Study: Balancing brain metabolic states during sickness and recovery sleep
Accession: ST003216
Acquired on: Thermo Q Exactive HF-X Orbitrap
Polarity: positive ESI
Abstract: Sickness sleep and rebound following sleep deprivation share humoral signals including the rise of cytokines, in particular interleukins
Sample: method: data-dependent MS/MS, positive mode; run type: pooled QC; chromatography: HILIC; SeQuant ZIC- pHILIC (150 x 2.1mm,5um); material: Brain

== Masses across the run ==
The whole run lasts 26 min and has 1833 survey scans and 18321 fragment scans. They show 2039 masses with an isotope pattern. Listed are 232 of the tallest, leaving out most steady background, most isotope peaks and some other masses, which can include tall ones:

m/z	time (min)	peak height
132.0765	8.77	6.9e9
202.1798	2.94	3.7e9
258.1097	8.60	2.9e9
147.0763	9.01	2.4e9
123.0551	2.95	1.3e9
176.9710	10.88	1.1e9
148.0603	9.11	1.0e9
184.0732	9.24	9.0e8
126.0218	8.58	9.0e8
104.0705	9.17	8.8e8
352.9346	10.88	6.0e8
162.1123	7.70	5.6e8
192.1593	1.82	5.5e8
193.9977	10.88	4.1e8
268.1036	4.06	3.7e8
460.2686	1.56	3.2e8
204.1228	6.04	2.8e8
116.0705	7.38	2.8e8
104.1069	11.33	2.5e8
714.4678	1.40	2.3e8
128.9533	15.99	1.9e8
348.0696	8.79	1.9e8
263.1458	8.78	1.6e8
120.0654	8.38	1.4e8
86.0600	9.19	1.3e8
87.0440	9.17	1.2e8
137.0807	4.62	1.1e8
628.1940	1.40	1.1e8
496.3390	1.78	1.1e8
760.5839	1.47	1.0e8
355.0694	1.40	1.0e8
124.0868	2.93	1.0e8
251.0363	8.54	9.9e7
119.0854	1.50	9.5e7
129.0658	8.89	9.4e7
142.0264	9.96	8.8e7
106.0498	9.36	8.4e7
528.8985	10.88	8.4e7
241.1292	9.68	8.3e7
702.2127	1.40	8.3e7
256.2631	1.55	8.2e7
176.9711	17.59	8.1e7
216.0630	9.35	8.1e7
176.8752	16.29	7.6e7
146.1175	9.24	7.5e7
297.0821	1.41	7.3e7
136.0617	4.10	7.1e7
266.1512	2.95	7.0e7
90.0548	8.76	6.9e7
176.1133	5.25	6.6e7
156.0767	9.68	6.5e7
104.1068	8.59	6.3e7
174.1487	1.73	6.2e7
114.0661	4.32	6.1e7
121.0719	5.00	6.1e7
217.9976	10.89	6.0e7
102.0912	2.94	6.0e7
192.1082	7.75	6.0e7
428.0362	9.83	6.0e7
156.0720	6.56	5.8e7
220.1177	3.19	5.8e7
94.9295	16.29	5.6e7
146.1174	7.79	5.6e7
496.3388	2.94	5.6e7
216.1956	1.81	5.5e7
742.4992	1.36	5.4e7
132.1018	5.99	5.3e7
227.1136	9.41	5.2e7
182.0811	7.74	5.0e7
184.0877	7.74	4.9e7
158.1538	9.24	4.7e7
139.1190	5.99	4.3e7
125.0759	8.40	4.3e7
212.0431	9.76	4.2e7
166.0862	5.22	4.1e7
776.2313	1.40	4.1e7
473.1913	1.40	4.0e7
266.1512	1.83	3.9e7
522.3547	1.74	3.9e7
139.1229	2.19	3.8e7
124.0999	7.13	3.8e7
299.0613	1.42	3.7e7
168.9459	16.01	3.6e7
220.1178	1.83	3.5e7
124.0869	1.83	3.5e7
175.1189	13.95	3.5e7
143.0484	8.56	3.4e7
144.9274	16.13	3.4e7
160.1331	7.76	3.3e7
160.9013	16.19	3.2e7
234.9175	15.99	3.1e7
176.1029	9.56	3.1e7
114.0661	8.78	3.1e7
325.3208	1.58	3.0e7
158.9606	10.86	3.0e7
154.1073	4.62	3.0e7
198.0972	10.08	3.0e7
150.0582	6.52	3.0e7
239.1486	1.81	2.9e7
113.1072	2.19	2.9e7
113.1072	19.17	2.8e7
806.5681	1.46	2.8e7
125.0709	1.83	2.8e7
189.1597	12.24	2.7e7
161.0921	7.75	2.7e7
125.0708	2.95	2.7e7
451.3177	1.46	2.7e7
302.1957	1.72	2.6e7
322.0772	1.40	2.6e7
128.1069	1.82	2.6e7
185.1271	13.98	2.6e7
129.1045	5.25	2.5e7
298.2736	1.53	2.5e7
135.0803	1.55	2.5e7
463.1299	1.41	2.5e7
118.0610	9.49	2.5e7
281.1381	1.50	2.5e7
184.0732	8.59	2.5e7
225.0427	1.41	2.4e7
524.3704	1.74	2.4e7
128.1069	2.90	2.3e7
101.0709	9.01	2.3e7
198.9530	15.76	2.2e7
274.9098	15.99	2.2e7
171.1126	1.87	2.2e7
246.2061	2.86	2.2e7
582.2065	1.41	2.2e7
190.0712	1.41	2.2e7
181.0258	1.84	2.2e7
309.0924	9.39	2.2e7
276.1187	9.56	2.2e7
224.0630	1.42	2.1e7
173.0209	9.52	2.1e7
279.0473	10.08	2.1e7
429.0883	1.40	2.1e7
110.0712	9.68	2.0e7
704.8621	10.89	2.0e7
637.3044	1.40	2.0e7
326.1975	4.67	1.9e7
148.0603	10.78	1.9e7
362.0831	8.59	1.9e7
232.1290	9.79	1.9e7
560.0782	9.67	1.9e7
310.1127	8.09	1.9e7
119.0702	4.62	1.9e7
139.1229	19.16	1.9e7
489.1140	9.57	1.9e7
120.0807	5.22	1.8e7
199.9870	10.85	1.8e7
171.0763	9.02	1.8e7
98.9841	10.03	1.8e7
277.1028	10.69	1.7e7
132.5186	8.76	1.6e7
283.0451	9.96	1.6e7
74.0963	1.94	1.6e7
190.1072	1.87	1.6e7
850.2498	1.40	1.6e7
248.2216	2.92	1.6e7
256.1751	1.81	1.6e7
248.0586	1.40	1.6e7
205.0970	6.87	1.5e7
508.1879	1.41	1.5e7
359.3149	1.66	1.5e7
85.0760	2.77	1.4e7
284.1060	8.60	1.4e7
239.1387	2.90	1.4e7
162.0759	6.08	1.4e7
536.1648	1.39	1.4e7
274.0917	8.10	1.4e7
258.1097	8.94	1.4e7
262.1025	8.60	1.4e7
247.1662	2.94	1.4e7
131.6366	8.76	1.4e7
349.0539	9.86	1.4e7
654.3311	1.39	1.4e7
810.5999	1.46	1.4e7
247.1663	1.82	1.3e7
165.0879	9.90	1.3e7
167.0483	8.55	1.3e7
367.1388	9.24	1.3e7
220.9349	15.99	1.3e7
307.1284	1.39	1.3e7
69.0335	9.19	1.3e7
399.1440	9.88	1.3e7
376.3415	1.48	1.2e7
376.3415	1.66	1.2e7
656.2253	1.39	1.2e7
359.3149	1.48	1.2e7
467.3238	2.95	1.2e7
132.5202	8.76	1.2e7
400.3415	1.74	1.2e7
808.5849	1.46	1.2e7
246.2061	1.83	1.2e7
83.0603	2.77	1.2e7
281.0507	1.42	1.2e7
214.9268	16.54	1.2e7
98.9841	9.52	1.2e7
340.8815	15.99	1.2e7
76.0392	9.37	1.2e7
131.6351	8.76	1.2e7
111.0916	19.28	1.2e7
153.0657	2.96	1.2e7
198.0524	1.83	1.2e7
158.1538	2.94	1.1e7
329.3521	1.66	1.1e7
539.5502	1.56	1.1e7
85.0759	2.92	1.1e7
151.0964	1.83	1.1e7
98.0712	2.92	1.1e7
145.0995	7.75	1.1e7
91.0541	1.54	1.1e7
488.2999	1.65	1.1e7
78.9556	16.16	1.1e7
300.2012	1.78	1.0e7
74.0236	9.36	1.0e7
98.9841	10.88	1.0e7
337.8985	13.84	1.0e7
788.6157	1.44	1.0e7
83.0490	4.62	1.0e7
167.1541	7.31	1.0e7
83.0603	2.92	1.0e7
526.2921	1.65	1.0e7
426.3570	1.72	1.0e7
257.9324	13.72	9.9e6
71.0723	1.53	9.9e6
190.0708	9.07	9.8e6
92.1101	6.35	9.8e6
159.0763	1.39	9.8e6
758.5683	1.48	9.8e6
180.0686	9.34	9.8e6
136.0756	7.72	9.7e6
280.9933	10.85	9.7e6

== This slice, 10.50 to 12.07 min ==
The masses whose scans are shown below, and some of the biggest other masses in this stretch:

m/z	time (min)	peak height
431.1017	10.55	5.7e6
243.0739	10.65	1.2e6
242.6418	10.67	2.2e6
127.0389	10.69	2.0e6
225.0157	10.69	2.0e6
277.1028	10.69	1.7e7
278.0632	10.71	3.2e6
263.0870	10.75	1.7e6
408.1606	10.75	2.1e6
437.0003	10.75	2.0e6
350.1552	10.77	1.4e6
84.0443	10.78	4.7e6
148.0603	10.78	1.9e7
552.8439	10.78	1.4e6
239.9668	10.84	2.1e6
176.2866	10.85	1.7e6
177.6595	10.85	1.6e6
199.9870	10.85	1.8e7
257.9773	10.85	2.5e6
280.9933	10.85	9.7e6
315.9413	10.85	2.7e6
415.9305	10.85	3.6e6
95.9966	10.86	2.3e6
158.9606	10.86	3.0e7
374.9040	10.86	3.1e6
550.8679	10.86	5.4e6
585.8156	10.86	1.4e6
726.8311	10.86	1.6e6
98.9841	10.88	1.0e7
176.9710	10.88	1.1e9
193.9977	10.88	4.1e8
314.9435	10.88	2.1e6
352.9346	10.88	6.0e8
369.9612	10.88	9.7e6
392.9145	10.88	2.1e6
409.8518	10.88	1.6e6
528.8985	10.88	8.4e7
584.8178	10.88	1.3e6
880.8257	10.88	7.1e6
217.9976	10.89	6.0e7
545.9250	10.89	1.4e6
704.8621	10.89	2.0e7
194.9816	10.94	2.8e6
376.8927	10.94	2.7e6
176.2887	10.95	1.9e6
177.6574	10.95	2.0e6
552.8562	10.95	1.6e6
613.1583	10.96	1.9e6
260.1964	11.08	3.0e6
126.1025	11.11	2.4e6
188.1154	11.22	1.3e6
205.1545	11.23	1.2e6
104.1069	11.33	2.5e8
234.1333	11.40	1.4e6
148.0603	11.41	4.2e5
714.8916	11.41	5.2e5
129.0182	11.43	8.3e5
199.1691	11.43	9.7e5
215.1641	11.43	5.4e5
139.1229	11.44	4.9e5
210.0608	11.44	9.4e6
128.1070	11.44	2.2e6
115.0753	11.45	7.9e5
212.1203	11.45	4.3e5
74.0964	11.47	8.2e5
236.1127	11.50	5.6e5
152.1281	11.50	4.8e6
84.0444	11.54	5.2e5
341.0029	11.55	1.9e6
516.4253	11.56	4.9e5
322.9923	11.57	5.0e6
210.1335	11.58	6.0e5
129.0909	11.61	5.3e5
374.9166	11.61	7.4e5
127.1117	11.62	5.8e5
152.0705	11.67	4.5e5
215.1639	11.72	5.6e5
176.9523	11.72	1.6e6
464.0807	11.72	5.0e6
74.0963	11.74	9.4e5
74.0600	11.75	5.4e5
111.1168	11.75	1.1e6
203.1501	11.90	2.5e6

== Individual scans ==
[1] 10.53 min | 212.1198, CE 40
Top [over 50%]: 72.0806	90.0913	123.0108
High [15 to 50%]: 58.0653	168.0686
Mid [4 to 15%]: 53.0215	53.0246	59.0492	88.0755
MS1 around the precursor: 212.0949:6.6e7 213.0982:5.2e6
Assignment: Fragments with one fitting formula: 72.0806 C4H10N+, 58.0653 C3H8N+. The spectrum may be mixed.

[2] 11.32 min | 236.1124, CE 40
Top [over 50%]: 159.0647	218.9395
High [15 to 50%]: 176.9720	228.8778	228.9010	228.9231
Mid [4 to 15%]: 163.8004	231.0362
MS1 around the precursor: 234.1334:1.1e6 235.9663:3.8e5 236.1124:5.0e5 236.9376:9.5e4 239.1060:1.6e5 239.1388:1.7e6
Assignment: Composition C9H18NO6+; not identified further. Some main peaks are unassigned, so the spectrum may be mixed.

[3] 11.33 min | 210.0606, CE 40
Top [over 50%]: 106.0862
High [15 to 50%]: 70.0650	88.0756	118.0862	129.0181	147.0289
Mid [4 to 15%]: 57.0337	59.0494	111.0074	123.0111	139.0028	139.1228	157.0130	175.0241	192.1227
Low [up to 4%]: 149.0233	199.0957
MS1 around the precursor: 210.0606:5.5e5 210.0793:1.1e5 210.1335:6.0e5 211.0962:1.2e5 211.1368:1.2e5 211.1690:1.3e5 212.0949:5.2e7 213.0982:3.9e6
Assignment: Composition C6H12NO7+; not identified further. Estimated probability 1.00.
Peaks: m/z 175.0241 C6H7O6+ loss of H2O + NH3; m/z 157.0130 C6H5O5+ loss of 2 H2O + NH3; m/z 147.0289 C5H7O5+ loss of CH5NO2; m/z 129.0181 C5H5O4+; m/z 111.0074 C5H3O3+; m/z 59.0494 C3H7O+; m/z 57.0337 C3H5O+

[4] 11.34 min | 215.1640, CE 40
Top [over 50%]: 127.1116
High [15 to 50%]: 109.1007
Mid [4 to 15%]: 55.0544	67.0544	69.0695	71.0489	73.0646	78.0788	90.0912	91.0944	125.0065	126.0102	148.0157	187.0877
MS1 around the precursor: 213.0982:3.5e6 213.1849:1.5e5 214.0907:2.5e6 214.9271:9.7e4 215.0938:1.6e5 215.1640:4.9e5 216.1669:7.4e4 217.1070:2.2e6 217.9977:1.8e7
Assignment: C12H23O3+; most likely C12H22O3 as [M+H]+. No structure assigned. Estimated probability 0.75.
Peaks: m/z 127.1116 C8H15O+ loss of C4H8O2; m/z 109.1007 C8H13+; m/z 73.0646 C4H9O+; m/z 71.0489 C4H7O+; m/z 69.0695 C5H9+; m/z 67.0544 C5H7+; m/z 55.0544 C4H7+

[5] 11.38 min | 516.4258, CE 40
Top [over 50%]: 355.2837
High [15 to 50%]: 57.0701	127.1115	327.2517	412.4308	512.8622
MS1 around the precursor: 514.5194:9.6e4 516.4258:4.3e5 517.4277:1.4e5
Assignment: Composition C29H58NO6+; not identified further. Estimated probability 1.00.
Peaks: m/z 355.2837 C21H39O4+; m/z 327.2517 C19H35O4+; m/z 127.1115 C8H15O+; m/z 57.0701 C4H9+

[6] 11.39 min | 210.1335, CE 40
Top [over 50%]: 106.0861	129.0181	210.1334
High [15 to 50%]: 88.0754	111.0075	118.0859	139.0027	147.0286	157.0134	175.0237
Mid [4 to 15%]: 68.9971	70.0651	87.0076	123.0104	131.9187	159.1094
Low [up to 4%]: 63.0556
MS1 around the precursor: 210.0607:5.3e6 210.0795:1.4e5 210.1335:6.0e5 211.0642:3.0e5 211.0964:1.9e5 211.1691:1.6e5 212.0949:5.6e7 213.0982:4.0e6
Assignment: Ion formula probably C8H20NO5+. Some main peaks are unassigned, so the spectrum may be mixed. The spectrum may be mixed.

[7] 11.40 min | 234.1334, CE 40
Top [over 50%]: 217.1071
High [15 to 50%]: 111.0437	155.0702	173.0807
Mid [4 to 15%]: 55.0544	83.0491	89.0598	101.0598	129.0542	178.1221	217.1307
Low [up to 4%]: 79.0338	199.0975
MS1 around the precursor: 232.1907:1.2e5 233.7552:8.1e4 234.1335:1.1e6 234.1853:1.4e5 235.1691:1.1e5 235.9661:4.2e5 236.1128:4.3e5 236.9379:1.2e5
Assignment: Composition C10H20NO5+; not identified further. Estimated probability 1.00.
Peaks: m/z 217.1071 C10H17O5+ loss of NH3; m/z 173.0807 C8H13O4+ loss of C2H7NO; m/z 155.0702 C8H11O3+; m/z 129.0542 C6H9O3+; m/z 111.0437 C6H7O2+; m/z 101.0598 C5H9O2+; m/z 89.0598 C4H9O2+; m/z 83.0491 C5H7O+; m/z 55.0544 C4H7+

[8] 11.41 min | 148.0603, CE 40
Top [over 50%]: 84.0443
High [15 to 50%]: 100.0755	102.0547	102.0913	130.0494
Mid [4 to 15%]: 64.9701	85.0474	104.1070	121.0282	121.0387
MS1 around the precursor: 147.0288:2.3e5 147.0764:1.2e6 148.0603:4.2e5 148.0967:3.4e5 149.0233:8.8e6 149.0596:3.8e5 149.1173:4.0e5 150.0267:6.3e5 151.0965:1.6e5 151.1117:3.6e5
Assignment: Tentatively glutamic acid, NC(CCC(=O)O)C(=O)O (C5H9NO4, [M+H]+). Estimated probability 0.57.
Structure candidates for C5H9NO4 [M+H]+, most likely first: 0.57 glutamic acid, NC(CCC(=O)O)C(=O)O; 0.43 none of these
Peaks: m/z 130.0494 C5H8NO3+ loss of H2O; m/z 102.0547 C4H8NO2+ loss of CH2O2; m/z 84.0443 C4H6NO+ loss of CH2O2 + H2O

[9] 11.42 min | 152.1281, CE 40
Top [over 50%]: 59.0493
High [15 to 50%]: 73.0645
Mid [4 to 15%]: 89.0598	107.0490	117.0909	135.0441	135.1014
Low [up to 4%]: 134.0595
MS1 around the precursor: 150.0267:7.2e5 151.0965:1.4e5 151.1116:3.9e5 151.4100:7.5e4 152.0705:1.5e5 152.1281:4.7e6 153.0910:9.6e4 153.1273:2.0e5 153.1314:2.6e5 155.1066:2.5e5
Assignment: C6H18NO3+; most likely C6H14O3 as [M+NH4]+. No structure assigned. Estimated probability 0.97.
Peaks: m/z 135.1014 C6H15O3+ loss of NH3; m/z 117.0909 C6H13O2+ loss of H2O + NH3; m/z 89.0598 C4H9O2+; m/z 73.0645 C4H9O+; m/z 59.0493 C3H7O+

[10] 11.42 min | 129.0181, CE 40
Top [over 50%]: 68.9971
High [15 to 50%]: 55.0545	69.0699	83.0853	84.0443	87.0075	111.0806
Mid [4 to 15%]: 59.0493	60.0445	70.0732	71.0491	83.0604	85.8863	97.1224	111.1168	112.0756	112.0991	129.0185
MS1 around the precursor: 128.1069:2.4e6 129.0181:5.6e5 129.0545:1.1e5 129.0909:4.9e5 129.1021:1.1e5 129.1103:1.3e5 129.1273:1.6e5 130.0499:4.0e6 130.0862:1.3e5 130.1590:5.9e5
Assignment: Ion formula probably C5H5O4+. Possibly formed in the source. The spectrum may be mixed.

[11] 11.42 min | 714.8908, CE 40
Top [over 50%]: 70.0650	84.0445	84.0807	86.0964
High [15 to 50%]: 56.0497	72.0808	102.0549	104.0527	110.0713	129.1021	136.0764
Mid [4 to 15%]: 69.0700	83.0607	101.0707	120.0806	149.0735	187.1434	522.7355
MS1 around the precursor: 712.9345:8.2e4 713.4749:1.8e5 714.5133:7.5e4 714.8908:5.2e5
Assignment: Fragments with one fitting formula: 129.1021 C6H13N2O+, 120.0806 C8H10N+, 110.0713 C5H8N3+, 102.0549 C4H8NO2+, 101.0707 C4H9N2O+, 86.0964 C5H12N+, 84.0807 C5H10N+, 84.0445 C4H6NO+, 83.0607 C4H7N2+, 72.0808 C4H10N+, 70.0650 C4H8N+, 69.0700 C5H9+, 56.0497 C3H6N+.

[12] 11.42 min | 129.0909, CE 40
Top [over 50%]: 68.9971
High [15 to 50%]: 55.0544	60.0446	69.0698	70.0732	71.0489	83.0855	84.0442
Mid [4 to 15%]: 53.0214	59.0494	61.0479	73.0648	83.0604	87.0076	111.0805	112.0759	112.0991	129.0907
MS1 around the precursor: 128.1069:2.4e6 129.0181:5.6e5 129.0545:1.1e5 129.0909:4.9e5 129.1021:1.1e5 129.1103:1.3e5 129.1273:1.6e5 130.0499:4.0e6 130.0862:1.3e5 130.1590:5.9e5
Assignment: C7H13O2+; most likely C7H12O2 as [M+H]+. No structure assigned. The spectrum may be mixed.

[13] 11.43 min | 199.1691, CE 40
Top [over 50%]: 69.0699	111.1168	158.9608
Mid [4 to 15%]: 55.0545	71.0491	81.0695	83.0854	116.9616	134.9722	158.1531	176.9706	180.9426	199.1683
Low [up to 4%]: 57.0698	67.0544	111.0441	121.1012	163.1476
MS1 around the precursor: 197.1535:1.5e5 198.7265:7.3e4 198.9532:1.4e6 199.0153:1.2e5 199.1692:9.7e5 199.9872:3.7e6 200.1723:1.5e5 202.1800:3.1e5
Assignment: Composition C12H23O2+; not identified further. Possibly formed in the source. Estimated probability 1.00.
Peaks: m/z 199.1683 C12H23O2+ precursor; m/z 111.1168 C8H15+ loss of C4H8O2; m/z 83.0854 C6H11+; m/z 81.0695 C6H9+; m/z 71.0491 C4H7O+; m/z 69.0699 C5H9+; m/z 55.0545 C4H7+

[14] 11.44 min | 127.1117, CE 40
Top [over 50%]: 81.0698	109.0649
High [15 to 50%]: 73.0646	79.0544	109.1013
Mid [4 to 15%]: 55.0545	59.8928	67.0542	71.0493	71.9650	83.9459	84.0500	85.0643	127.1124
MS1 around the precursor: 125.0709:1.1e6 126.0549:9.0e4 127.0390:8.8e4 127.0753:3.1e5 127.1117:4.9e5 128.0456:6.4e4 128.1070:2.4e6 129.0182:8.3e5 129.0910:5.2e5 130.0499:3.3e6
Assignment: C8H15O+; most likely C8H14O as [M+H]+. No structure assigned. Estimated probability 0.92.
Peaks: m/z 127.1124 C8H15O+ precursor; m/z 109.1013 C8H13+ loss of H2O; m/z 85.0643 C5H9O+ loss of C3H6; m/z 81.0698 C6H9+ loss of C2H6O; m/z 79.0544 C6H7+; m/z 73.0646 C4H9O+ loss of C4H6; m/z 71.0493 C4H7O+ loss of C4H8; m/z 67.0542 C5H7+ loss of C3H8O; m/z 55.0545 C4H7+ loss of C4H8O

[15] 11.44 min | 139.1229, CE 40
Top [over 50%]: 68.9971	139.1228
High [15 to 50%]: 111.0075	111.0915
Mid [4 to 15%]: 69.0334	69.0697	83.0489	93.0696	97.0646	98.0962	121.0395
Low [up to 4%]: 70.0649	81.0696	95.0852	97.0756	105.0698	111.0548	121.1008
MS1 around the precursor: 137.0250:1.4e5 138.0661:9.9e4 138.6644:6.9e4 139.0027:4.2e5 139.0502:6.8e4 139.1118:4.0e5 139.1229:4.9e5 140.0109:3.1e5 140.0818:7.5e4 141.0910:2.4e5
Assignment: Ion formula probably C8H15N2+. The spectrum may be mixed.

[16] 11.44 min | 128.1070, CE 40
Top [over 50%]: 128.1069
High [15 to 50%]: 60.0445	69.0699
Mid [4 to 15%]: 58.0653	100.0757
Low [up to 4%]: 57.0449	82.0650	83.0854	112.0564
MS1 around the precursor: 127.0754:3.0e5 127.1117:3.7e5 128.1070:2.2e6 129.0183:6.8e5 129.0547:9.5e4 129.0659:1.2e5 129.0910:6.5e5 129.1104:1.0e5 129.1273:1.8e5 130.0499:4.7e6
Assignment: Composition C7H14NO+; not identified further. Estimated probability 1.00.
Peaks: m/z 128.1069 C7H14NO+ precursor; m/z 100.0757 C5H10NO+ loss of C2H4; m/z 83.0854 C6H11+ loss of CH3NO; m/z 82.0650 C5H8N+ loss of C2H6O; m/z 69.0699 C5H9+ loss of C2H5NO; m/z 60.0445 C2H6NO+ loss of C5H8; m/z 58.0653 C3H8N+ loss of C4H6O

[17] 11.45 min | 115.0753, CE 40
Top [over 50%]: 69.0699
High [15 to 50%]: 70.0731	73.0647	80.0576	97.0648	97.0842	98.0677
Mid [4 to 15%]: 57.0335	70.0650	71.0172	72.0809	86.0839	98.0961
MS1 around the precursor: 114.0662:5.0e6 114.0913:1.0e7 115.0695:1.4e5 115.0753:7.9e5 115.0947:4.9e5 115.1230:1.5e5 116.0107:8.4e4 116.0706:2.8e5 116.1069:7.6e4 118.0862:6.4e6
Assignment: Neutral losses: H2O to 97.0648, CH2O2 to 69.0699. Fragments with one fitting formula: 97.0648 C6H9O+, 73.0647 C4H9O+, 70.0650 C4H8N+, 69.0699 C5H9+, 57.0335 C3H5O+. The spectrum may be mixed.

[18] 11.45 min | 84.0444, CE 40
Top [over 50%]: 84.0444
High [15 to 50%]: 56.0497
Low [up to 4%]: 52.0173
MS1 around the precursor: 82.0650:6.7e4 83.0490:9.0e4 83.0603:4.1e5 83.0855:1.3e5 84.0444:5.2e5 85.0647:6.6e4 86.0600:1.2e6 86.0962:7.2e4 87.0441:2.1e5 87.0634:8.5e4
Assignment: Composition C4H6NO+; not identified further. Possibly formed in the source. Estimated probability 0.94.
Peaks: m/z 84.0444 C4H6NO+ precursor; m/z 56.0497 C3H6N+ loss of CO; m/z 52.0173 C3H2N+ loss of CH4O

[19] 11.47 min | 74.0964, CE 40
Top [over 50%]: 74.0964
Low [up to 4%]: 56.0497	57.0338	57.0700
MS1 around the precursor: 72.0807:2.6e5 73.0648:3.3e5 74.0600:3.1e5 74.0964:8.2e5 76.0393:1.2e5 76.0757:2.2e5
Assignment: Ion formula probably C4H12N+. Possibly formed in the source.

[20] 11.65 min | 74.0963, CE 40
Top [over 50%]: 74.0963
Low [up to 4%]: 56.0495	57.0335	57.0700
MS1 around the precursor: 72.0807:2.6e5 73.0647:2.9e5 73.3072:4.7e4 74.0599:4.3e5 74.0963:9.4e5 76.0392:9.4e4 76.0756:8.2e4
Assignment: Ion formula probably C4H12N+.

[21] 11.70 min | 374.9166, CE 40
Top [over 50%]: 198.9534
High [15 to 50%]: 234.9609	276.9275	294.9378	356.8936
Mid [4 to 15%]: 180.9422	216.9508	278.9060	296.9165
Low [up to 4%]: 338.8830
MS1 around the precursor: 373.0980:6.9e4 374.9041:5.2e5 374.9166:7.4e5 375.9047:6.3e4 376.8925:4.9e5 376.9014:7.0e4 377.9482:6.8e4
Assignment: Likely inorganic or metal-containing ion. Estimated probability 0.80.

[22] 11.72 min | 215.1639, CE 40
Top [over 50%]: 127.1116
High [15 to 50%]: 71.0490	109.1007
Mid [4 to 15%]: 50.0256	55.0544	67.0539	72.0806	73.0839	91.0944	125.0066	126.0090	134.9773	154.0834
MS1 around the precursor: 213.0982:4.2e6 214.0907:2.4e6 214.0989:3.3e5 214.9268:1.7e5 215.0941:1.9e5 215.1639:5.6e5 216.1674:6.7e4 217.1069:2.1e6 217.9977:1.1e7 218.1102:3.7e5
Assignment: C12H23O3+; most likely C12H22O3 as [M+H]+. No structure assigned. This scan alone may not settle the call. Estimated probability 0.71.
Peaks: m/z 127.1116 C8H15O+ loss of C4H8O2; m/z 109.1007 C8H13+; m/z 71.0490 C4H7O+; m/z 67.0539 C5H7+; m/z 55.0544 C4H7+

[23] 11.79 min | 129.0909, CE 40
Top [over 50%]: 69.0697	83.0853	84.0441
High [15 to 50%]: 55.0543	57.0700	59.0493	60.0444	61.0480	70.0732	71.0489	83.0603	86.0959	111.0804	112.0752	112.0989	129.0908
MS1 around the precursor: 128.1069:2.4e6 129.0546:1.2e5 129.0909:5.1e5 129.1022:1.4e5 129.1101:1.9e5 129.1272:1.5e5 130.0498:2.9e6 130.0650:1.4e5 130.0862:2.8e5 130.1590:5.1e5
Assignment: Neutral losses: H2O to 111.0804, CH2O2 to 83.0853, C2H4O2 to 69.0697. Fragments with one fitting formula: 111.0804 C7H11O+, 84.0441 C4H6NO+, 83.0853 C6H11+, 83.0603 C4H7N2+, 71.0489 C4H7O+, 69.0697 C5H9+, 60.0444 C2H6NO+, 59.0493 C3H7O+, 57.0700 C4H9+, 55.0543 C4H7+. The spectrum may be mixed.

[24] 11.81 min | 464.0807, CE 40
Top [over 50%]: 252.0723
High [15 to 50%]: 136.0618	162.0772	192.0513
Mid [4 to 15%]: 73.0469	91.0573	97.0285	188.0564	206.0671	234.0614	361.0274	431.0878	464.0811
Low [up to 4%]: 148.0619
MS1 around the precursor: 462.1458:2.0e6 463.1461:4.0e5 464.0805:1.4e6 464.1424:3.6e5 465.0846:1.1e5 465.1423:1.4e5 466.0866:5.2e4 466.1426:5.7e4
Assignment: C14H18N5O11P, [M+H]+: 2-[[9-[(2S,3S,4R,5R)-3,4-dihydroxy-5-(phosphonooxymethyl)oxolan-2-yl]purin-6-yl]amino]butanedioic acid or an isomer (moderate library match). O=C(O)CC(Nc1ncnc2c1ncn2C1OC(COP(=O)(O)O)C(O)C1O)C(=O)O.
Peaks: m/z 464.0811 C14H19N5O11P+ precursor; m/z 252.0723 C9H10N5O4+; m/z 206.0671 C8H8N5O2+; m/z 192.0513 C7H6N5O2+; m/z 188.0564 C8H6N5O+; m/z 162.0772 C7H8N5+; m/z 136.0618 C5H6N5+; m/z 97.0285 C5H5O2+

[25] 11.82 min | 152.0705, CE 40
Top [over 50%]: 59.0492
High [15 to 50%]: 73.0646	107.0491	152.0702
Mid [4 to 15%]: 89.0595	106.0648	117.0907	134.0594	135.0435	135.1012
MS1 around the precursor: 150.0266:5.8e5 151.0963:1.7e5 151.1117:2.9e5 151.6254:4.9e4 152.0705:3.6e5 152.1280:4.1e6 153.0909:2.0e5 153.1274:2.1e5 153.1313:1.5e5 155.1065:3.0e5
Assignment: Composition C8H10NO2+; not identified further. Estimated probability 1.00.
Peaks: m/z 152.0702 C8H10NO2+ precursor; m/z 135.0435 C8H7O2+ loss of NH3; m/z 134.0594 C8H8NO+ loss of H2O; m/z 107.0491 C7H7O+ loss of CH3NO; m/z 106.0648 C7H8N+ loss of CH2O2; m/z 59.0492 C3H7O+ loss of C5H3NO

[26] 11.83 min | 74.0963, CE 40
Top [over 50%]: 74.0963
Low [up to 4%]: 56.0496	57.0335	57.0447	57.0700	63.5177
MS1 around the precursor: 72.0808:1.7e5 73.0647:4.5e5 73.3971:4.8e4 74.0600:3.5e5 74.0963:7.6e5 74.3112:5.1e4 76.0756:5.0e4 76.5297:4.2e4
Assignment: Ion formula probably C4H12N+.

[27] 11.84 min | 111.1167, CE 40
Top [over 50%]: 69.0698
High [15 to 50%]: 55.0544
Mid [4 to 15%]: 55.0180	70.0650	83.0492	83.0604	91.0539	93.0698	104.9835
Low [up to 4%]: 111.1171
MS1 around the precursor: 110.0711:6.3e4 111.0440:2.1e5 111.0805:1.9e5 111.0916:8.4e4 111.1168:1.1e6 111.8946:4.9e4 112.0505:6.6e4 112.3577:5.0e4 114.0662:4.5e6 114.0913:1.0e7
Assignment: Neutral losses: C3H6 to 69.0698, C4H8 to 55.0544. Fragments with one fitting formula: 69.0698 C5H9+, 55.0544 C4H7+.

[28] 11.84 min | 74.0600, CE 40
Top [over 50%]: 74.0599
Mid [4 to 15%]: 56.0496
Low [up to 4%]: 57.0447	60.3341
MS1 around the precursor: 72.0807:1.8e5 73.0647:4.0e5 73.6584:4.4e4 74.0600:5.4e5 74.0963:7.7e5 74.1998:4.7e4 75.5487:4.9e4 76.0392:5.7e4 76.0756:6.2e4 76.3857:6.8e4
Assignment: C3H8NO+; most likely C3H7NO as [M+H]+. No structure assigned. Estimated probability 0.98. The spectrum may be mixed.
Structure candidates for C3H7NO [M+H]+, most likely first: 0.09 N-Methylacetamide, CNC(C)=O; 0.08 Dimethylformamide, CN(C)C=O; 0.05 Oxazolidine, C1COCN1; 0.05 Acetone oxime, CC(C)=NO; 0.04 Propanamide, CCC(N)=O; 0.69 none of these
Peaks: m/z 74.0599 C3H8NO+ precursor; m/z 56.0496 C3H6N+ loss of H2O

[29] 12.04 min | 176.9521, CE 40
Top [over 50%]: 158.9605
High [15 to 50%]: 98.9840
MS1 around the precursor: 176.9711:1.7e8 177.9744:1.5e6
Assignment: Likely inorganic or metal-containing ion. Estimated probability 0.80. The spectrum may be mixed.

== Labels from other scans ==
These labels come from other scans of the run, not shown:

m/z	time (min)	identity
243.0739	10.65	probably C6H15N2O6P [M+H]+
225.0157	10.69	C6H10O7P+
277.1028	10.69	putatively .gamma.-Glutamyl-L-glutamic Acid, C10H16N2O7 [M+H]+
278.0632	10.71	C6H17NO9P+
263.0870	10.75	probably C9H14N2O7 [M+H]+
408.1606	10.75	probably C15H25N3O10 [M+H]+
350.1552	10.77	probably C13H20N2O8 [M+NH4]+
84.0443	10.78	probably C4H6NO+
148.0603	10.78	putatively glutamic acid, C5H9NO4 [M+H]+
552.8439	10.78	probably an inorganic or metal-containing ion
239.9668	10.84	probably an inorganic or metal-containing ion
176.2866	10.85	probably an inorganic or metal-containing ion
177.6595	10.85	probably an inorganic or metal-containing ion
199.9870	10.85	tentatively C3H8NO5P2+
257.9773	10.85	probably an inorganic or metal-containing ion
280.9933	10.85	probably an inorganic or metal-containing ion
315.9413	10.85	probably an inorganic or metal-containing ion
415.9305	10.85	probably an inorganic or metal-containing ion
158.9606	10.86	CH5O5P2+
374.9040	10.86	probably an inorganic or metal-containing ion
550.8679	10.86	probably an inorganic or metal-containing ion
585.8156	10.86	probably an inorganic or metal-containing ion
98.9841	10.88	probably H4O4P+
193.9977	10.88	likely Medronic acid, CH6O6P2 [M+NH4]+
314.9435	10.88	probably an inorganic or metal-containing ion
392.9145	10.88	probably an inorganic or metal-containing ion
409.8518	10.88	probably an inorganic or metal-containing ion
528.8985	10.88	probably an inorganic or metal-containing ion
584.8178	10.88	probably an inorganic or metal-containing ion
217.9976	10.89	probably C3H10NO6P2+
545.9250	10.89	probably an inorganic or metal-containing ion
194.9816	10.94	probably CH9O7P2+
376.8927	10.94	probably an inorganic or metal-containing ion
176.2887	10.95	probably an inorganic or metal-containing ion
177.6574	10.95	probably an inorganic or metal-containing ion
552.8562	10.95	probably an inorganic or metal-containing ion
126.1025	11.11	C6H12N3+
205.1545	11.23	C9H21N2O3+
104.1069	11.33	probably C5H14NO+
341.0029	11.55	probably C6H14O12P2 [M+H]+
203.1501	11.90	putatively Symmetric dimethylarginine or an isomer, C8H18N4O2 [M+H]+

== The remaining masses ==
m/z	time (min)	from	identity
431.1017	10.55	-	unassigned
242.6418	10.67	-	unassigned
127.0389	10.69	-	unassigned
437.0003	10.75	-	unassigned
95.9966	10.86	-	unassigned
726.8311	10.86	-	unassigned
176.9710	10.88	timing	probably [M+H]+ of the molecule that gives 193.9977 (likely Medronic acid)
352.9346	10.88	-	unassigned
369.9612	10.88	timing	probably [2M+NH4]+ of the molecule that gives 193.9977 (likely Medronic acid)
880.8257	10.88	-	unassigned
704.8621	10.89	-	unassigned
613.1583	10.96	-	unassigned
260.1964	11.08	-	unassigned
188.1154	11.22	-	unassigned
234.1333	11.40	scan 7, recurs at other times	C10H20NO5+ (perhaps background, or a peak's tail)
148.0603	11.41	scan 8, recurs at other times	tentatively glutamic acid, C5H9NO4 [M+H]+ (perhaps background, or a peak's tail)
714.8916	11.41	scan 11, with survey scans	probably an isotope peak of 714.5575
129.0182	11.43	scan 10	tentatively C5H5O4+ (the spectrum may be mixed)
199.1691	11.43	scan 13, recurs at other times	C12H23O2+ (perhaps background, or a peak's tail)
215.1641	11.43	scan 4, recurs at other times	probably C12H22O3 [M+H]+ (perhaps background, or a peak's tail)
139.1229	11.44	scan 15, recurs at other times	tentatively C8H15N2+ (the spectrum may be mixed) (perhaps background, or a peak's tail)
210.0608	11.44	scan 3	C6H12NO7+
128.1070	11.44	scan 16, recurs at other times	C7H14NO+ (perhaps background, or a peak's tail)
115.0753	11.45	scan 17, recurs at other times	unassigned (perhaps background, or a peak's tail)
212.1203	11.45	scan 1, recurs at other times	unassigned (perhaps background, or a peak's tail)
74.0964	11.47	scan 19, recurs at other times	tentatively C4H12N+ (perhaps background, or a peak's tail)
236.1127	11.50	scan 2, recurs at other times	probably C9H18NO6+ (the spectrum may be mixed) (perhaps background, or a peak's tail)
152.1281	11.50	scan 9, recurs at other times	probably C6H14O3 [M+NH4]+ (perhaps background, or a peak's tail)
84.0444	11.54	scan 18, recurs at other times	probably C4H6NO+ (perhaps background, or a peak's tail)
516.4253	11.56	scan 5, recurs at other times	C29H58NO6+ (perhaps background, or a peak's tail)
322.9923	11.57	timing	probably [M+H-H2O]+ of the molecule that gives 341.0029 (C6H14O12P2)
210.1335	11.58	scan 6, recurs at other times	tentatively C8H20NO5+ (the spectrum may be mixed) (perhaps background, or a peak's tail)
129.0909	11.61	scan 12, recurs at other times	probably C7H12O2 [M+H]+ (the spectrum may be mixed) (perhaps background, or a peak's tail)
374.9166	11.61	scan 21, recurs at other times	probably an inorganic or metal-containing ion (perhaps background, or a peak's tail)
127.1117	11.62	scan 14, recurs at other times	probably C8H14O [M+H]+ (perhaps background, or a peak's tail)
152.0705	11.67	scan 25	C8H10NO2+
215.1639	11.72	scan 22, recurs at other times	probably C12H22O3 [M+H]+ (perhaps background, or a peak's tail)
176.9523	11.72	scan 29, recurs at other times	probably an inorganic or metal-containing ion (perhaps background, or a peak's tail)
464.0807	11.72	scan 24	tentatively 2-[[9-[(2S,3S,4R,5R)-3,4-dihydroxy-5-(phosphonooxymethyl)oxolan-2-yl]purin-6-yl]amino]butanedioic acid or an isomer, C14H18N5O11P [M+H]+
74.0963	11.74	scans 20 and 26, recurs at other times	tentatively C4H12N+ (perhaps background, or a peak's tail)
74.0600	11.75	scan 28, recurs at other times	probably C3H7NO [M+H]+ (the spectrum may be mixed) (perhaps background, or a peak's tail)
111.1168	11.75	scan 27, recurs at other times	unassigned (perhaps background, or a peak's tail)

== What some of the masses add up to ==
- At 10.88 min, 3 masses probably come from one molecule, likely Medronic acid (CH6O6P2): 193.9977 [M+NH4]+, 176.9710 [M+H]+ and 369.9612 [2M+NH4]+.
- At 11.55 min, 2 masses probably come from one molecule, C6H14O12P2: 341.0029 [M+H]+ and 322.9923 [M+H-H2O]+.